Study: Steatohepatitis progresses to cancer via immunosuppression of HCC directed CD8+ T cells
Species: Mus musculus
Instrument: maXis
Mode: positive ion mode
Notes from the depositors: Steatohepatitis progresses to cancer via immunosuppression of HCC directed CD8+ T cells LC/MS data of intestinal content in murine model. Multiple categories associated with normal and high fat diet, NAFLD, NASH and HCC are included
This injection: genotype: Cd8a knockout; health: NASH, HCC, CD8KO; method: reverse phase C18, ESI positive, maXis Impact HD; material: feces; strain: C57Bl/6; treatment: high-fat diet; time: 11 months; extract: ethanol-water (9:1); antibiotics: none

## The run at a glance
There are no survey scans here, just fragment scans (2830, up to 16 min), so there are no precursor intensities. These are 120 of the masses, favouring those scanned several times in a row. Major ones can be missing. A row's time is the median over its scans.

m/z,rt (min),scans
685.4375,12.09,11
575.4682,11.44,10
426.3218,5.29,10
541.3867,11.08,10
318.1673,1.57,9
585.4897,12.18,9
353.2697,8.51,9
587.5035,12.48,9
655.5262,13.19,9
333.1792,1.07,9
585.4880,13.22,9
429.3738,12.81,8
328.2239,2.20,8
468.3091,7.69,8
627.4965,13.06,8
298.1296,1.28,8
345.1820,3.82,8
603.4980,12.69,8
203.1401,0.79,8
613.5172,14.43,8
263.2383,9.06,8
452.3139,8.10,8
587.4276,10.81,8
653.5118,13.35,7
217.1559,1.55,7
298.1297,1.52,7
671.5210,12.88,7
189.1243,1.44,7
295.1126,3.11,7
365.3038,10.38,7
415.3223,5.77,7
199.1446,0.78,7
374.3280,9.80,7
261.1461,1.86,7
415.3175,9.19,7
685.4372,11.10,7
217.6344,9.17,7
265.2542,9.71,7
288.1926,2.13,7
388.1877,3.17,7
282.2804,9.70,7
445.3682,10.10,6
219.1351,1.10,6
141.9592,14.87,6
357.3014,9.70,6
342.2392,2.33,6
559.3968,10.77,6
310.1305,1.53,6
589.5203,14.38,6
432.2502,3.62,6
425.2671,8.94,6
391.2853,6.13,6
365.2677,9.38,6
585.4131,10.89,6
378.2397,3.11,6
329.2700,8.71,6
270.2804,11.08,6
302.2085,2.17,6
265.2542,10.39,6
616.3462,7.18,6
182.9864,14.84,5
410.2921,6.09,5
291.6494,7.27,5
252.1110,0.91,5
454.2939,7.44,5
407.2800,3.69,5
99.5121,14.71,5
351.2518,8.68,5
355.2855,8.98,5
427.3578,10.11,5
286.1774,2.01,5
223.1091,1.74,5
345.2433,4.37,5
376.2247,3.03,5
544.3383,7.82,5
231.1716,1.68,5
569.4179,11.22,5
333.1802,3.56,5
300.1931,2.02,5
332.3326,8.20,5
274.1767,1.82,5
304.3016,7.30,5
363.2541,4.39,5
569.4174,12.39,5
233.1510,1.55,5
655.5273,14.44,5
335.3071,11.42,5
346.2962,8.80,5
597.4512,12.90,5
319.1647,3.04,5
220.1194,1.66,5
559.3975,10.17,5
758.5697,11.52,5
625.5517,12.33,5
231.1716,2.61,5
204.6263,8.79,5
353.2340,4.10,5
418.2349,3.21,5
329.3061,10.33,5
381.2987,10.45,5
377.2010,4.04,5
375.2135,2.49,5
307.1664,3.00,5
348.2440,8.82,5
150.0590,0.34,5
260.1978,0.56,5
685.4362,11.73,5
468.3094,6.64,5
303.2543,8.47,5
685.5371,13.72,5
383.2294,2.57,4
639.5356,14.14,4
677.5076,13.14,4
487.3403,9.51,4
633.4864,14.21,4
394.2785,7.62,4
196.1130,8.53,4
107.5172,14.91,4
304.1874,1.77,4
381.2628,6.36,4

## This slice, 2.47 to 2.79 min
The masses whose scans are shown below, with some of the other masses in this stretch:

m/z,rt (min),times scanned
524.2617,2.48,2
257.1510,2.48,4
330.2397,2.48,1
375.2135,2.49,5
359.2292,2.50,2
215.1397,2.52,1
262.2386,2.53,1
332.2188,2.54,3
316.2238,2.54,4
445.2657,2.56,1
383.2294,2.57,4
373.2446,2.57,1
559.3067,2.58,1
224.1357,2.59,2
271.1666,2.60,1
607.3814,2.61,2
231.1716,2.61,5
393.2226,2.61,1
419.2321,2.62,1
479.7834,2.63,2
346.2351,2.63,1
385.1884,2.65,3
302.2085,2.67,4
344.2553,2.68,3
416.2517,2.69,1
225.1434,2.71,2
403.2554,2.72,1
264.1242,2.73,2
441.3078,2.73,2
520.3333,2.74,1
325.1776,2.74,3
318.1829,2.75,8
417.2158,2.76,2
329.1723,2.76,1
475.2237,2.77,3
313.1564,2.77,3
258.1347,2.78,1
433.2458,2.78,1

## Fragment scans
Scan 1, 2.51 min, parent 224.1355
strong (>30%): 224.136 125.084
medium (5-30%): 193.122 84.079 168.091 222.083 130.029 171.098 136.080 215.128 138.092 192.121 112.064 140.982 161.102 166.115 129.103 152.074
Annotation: Unknown.

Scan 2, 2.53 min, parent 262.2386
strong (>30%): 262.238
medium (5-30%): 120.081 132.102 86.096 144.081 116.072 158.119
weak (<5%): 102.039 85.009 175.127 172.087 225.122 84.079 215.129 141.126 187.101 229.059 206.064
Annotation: Small ions: 86.096 C5H12N+. Tentative formulas, best first: C14H32NO3+, score 0.29.

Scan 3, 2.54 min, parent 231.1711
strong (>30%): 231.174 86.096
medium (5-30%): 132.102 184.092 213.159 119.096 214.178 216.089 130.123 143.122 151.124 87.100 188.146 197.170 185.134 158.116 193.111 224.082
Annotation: Small ions: 86.096 C5H12N+. Tentative formulas, best first: C11H23N2O3+, score 0.53. Top candidate: [M+H]+ of C11H22N2O3.

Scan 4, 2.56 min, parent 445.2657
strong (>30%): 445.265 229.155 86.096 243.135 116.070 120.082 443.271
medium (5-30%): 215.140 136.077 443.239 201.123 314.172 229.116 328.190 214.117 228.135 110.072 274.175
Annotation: Tentative composition C20H37N4O7+. A better scan would help confirm this.

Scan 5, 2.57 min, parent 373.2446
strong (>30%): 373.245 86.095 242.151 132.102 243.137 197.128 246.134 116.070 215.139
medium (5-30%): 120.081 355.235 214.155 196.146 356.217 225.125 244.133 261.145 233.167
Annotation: Losses from the precursor: NH3 to 356.217, H2O to 355.235. Likely formula C17H32N4O5 ([M+H]+, ion C17H33N4O5+).

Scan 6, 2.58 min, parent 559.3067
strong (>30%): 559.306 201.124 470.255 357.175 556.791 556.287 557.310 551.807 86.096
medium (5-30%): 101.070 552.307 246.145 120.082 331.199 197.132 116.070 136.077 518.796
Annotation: Tentative composition C24H43N6O9+. A better scan would help confirm this.

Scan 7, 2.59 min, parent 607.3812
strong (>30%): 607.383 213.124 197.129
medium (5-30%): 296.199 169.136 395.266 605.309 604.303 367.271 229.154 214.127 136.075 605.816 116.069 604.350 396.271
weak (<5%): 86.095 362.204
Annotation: Tentatively CC(C)C(NC(=O)C1CCCN1)C(=O)NC(C(=O)NC(C(=O)N1CCCC1C(=O)N1CCCC1C(=O)O)C(C)C)C(C)C or a related isomer (C30H50N6O7, [M+H]+).

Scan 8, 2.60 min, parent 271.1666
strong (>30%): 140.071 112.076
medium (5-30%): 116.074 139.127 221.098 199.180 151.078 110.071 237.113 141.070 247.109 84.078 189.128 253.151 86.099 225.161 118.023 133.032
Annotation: Losses from the precursor: CH2O2 to 225.161. Tentative composition C13H23N2O4+.

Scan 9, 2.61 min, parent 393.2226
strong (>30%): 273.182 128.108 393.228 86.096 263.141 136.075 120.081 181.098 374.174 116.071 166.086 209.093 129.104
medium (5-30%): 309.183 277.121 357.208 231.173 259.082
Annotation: Small ions: 128.108 C7H14NO+, 120.081 C8H10N+, 116.071 C5H10NO2+, 86.096 C5H12N+.

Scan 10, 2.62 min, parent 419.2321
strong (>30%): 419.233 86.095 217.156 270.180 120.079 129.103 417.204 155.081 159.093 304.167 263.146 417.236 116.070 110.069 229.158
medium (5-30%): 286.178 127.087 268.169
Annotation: Tentative composition C21H31N4O5+. A better scan would help confirm this.

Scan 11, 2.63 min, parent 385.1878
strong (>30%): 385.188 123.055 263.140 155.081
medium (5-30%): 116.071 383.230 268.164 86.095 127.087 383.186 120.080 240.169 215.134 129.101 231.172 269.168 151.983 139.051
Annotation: Small ions: 116.071 C5H10NO2+. Tentative formulas, best first: C20H25N4O4+, score 0.10.

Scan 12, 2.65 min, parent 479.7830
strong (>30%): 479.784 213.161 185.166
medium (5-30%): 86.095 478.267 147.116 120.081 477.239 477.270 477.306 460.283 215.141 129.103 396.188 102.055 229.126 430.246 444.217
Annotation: Small ions: 102.055 C4H8NO2+.

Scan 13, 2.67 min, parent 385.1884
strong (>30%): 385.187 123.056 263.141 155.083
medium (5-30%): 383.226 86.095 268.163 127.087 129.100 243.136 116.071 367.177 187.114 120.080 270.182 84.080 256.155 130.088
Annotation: Losses from the precursor: H2O to 367.177. Small ions: 130.088 C6H12NO2+, 116.071 C5H10NO2+, 86.095 C5H12N+, 84.080 C5H10N+.

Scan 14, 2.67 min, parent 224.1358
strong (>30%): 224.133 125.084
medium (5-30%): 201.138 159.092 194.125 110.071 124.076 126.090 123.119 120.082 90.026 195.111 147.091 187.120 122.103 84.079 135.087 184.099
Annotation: Losses from the precursor: CH2O to 194.125.

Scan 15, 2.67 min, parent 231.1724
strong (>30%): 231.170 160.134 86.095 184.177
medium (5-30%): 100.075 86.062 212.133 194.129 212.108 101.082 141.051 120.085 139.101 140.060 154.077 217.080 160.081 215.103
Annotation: Ion formula C11H23N2O3+; adduct and structure open. A better scan would help confirm this.

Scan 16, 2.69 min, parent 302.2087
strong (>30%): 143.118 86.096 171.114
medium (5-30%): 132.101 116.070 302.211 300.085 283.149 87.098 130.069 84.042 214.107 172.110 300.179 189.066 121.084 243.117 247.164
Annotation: Tentative composition C14H28N3O4+.
Possible structures for C14H27N3O4 [M+H]+ (probability): Gly-Leu-Ile, CCC(C)C(NC(=O)C(CC(C)C)NC(=O)CN)C(=O)O, p=0.14; Gly-Ile-Leu, CCC(C)C(NC(=O)CN)C(=O)NC(CC(C)C)C(=O)O, p=0.11; Gly-Leu-Leu, CC(C)CC(NC(=O)C(CC(C)C)NC(=O)CN)C(=O)O, p=0.08; Gly-Ile-Ile, CCC(C)C(NC(=O)C(NC(=O)CN)C(C)CC)C(=O)O, p=0.08; CC(C)CC(N)C(=O)NCC(=O)NC(CC(C)C)C(=O)O, p=0.05; something else, p=0.54

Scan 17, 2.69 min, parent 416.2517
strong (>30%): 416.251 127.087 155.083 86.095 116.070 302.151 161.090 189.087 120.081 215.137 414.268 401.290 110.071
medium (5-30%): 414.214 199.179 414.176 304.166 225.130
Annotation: Small ions: 120.081 C8H10N+, 116.070 C5H10NO2+.

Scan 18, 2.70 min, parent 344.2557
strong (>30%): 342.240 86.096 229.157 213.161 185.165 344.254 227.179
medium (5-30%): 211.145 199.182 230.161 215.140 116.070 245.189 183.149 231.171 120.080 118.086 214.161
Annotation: Likely formula C17H33N3O4 ([M+H]+, ion C17H34N3O4+).

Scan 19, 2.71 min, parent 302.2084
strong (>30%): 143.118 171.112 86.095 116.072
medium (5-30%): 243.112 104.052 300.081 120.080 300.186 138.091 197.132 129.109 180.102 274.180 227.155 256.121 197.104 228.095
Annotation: Ion formula C14H28N3O4+; adduct and structure open. A better scan would help confirm this.

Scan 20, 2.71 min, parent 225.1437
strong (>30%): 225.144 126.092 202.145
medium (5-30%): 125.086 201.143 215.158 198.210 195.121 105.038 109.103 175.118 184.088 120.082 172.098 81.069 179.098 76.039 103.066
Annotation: Small ions: 120.082 C8H10N+, 76.039 C2H6NO2+.

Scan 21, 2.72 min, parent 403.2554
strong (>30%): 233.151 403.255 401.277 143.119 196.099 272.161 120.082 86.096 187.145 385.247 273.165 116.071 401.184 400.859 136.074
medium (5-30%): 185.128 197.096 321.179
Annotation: Losses from the precursor: H2O to 385.247. Tentative composition C18H35N4O6+.

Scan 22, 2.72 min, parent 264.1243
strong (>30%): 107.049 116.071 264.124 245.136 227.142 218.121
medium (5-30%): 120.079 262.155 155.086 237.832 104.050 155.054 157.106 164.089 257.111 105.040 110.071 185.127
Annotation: Likely formula C14H17NO4 ([M+H]+, ion C14H18NO4+).

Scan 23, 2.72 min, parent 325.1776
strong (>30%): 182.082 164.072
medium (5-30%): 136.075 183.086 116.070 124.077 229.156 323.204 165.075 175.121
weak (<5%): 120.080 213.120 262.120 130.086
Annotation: Tentative composition C16H25N2O5+. This ion alone may not settle the call.

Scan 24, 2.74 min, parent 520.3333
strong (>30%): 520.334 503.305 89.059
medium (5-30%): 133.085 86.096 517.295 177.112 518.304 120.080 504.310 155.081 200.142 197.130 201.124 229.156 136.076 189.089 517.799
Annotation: Losses from the precursor: NH3 to 503.305. Tentative composition C22H50NO12+. A better scan would help confirm this.

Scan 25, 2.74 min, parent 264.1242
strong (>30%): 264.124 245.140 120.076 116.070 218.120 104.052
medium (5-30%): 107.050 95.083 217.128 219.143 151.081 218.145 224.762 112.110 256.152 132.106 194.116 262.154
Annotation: Losses from the precursor: CH2O2 to 218.120. Likely formula C14H17NO4 ([M+H]+, ion C14H18NO4+). Some main peaks are unassigned, so the spectrum may be mixed.

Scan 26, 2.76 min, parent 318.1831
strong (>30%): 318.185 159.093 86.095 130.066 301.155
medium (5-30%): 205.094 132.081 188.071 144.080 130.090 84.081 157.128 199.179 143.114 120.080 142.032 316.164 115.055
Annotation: Likely formula C17H23N3O3 ([M+H]+, ion C17H24N3O3+). Class: Carboxylic acids and derivatives.
Possible structures for C17H23N3O3 [M+H]+ (probability): H-ile-trp-oh, CCC(C)C(N)C(=O)NC(Cc1c[nH]c2ccccc12)C(=O)O, p=0.15; CC(C)CC(NC(=O)C(N)Cc1c[nH]c2ccccc12)C(=O)O, p=0.11; Leu-Trp, CC(C)CC(N)C(=O)NC(Cc1c[nH]c2ccccc12)C(=O)O, p=0.09; tryptophylisoleucine, CCC(C)C(NC(=O)C(N)Cc1c[nH]c2ccccc12)C(=O)O, p=0.07; something else, p=0.58

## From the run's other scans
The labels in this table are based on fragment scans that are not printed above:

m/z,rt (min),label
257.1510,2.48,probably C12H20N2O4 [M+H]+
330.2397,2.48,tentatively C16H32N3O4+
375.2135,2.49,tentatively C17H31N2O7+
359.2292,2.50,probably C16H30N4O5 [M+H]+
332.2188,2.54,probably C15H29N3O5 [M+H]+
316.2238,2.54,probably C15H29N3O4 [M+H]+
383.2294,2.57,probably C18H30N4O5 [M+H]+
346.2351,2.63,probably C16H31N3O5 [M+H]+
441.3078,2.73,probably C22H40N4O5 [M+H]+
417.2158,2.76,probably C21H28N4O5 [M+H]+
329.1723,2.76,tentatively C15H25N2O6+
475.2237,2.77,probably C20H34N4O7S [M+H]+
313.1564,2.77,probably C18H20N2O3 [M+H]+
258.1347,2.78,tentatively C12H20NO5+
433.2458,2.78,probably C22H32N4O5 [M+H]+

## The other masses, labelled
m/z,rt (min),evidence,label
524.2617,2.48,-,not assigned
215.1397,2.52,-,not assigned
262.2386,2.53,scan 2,not assigned
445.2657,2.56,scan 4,tentatively C20H37N4O7+
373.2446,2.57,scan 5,probably C17H32N4O5 [M+H]+
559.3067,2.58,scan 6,tentatively C24H43N6O9+
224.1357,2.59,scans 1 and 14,not assigned
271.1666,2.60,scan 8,tentatively C13H23N2O4+
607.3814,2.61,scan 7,"tentatively CC(C)C(NC(=O)C1CCCN1)C(=O)NC(C(=O)NC(C(=O)N1CCCC1C(=O)N1CCCC1C(=O)O)C(C)C)C(C)C or an isomer, C30H50N6O7 [M+H]+"
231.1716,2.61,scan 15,probably C11H23N2O3+
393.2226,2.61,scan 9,not assigned
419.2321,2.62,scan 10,tentatively C21H31N4O5+
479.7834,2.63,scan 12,not assigned
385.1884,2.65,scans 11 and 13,not assigned
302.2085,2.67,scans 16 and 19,tentatively C14H28N3O4+
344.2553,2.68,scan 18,probably C17H33N3O4 [M+H]+
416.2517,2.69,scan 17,not assigned
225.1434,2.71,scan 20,not assigned
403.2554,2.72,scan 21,tentatively C18H35N4O6+
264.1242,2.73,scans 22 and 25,probably C14H17NO4 [M+H]+
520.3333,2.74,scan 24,tentatively C22H50NO12+
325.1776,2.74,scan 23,tentatively C16H25N2O5+
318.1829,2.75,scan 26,probably C17H23N3O3 [M+H]+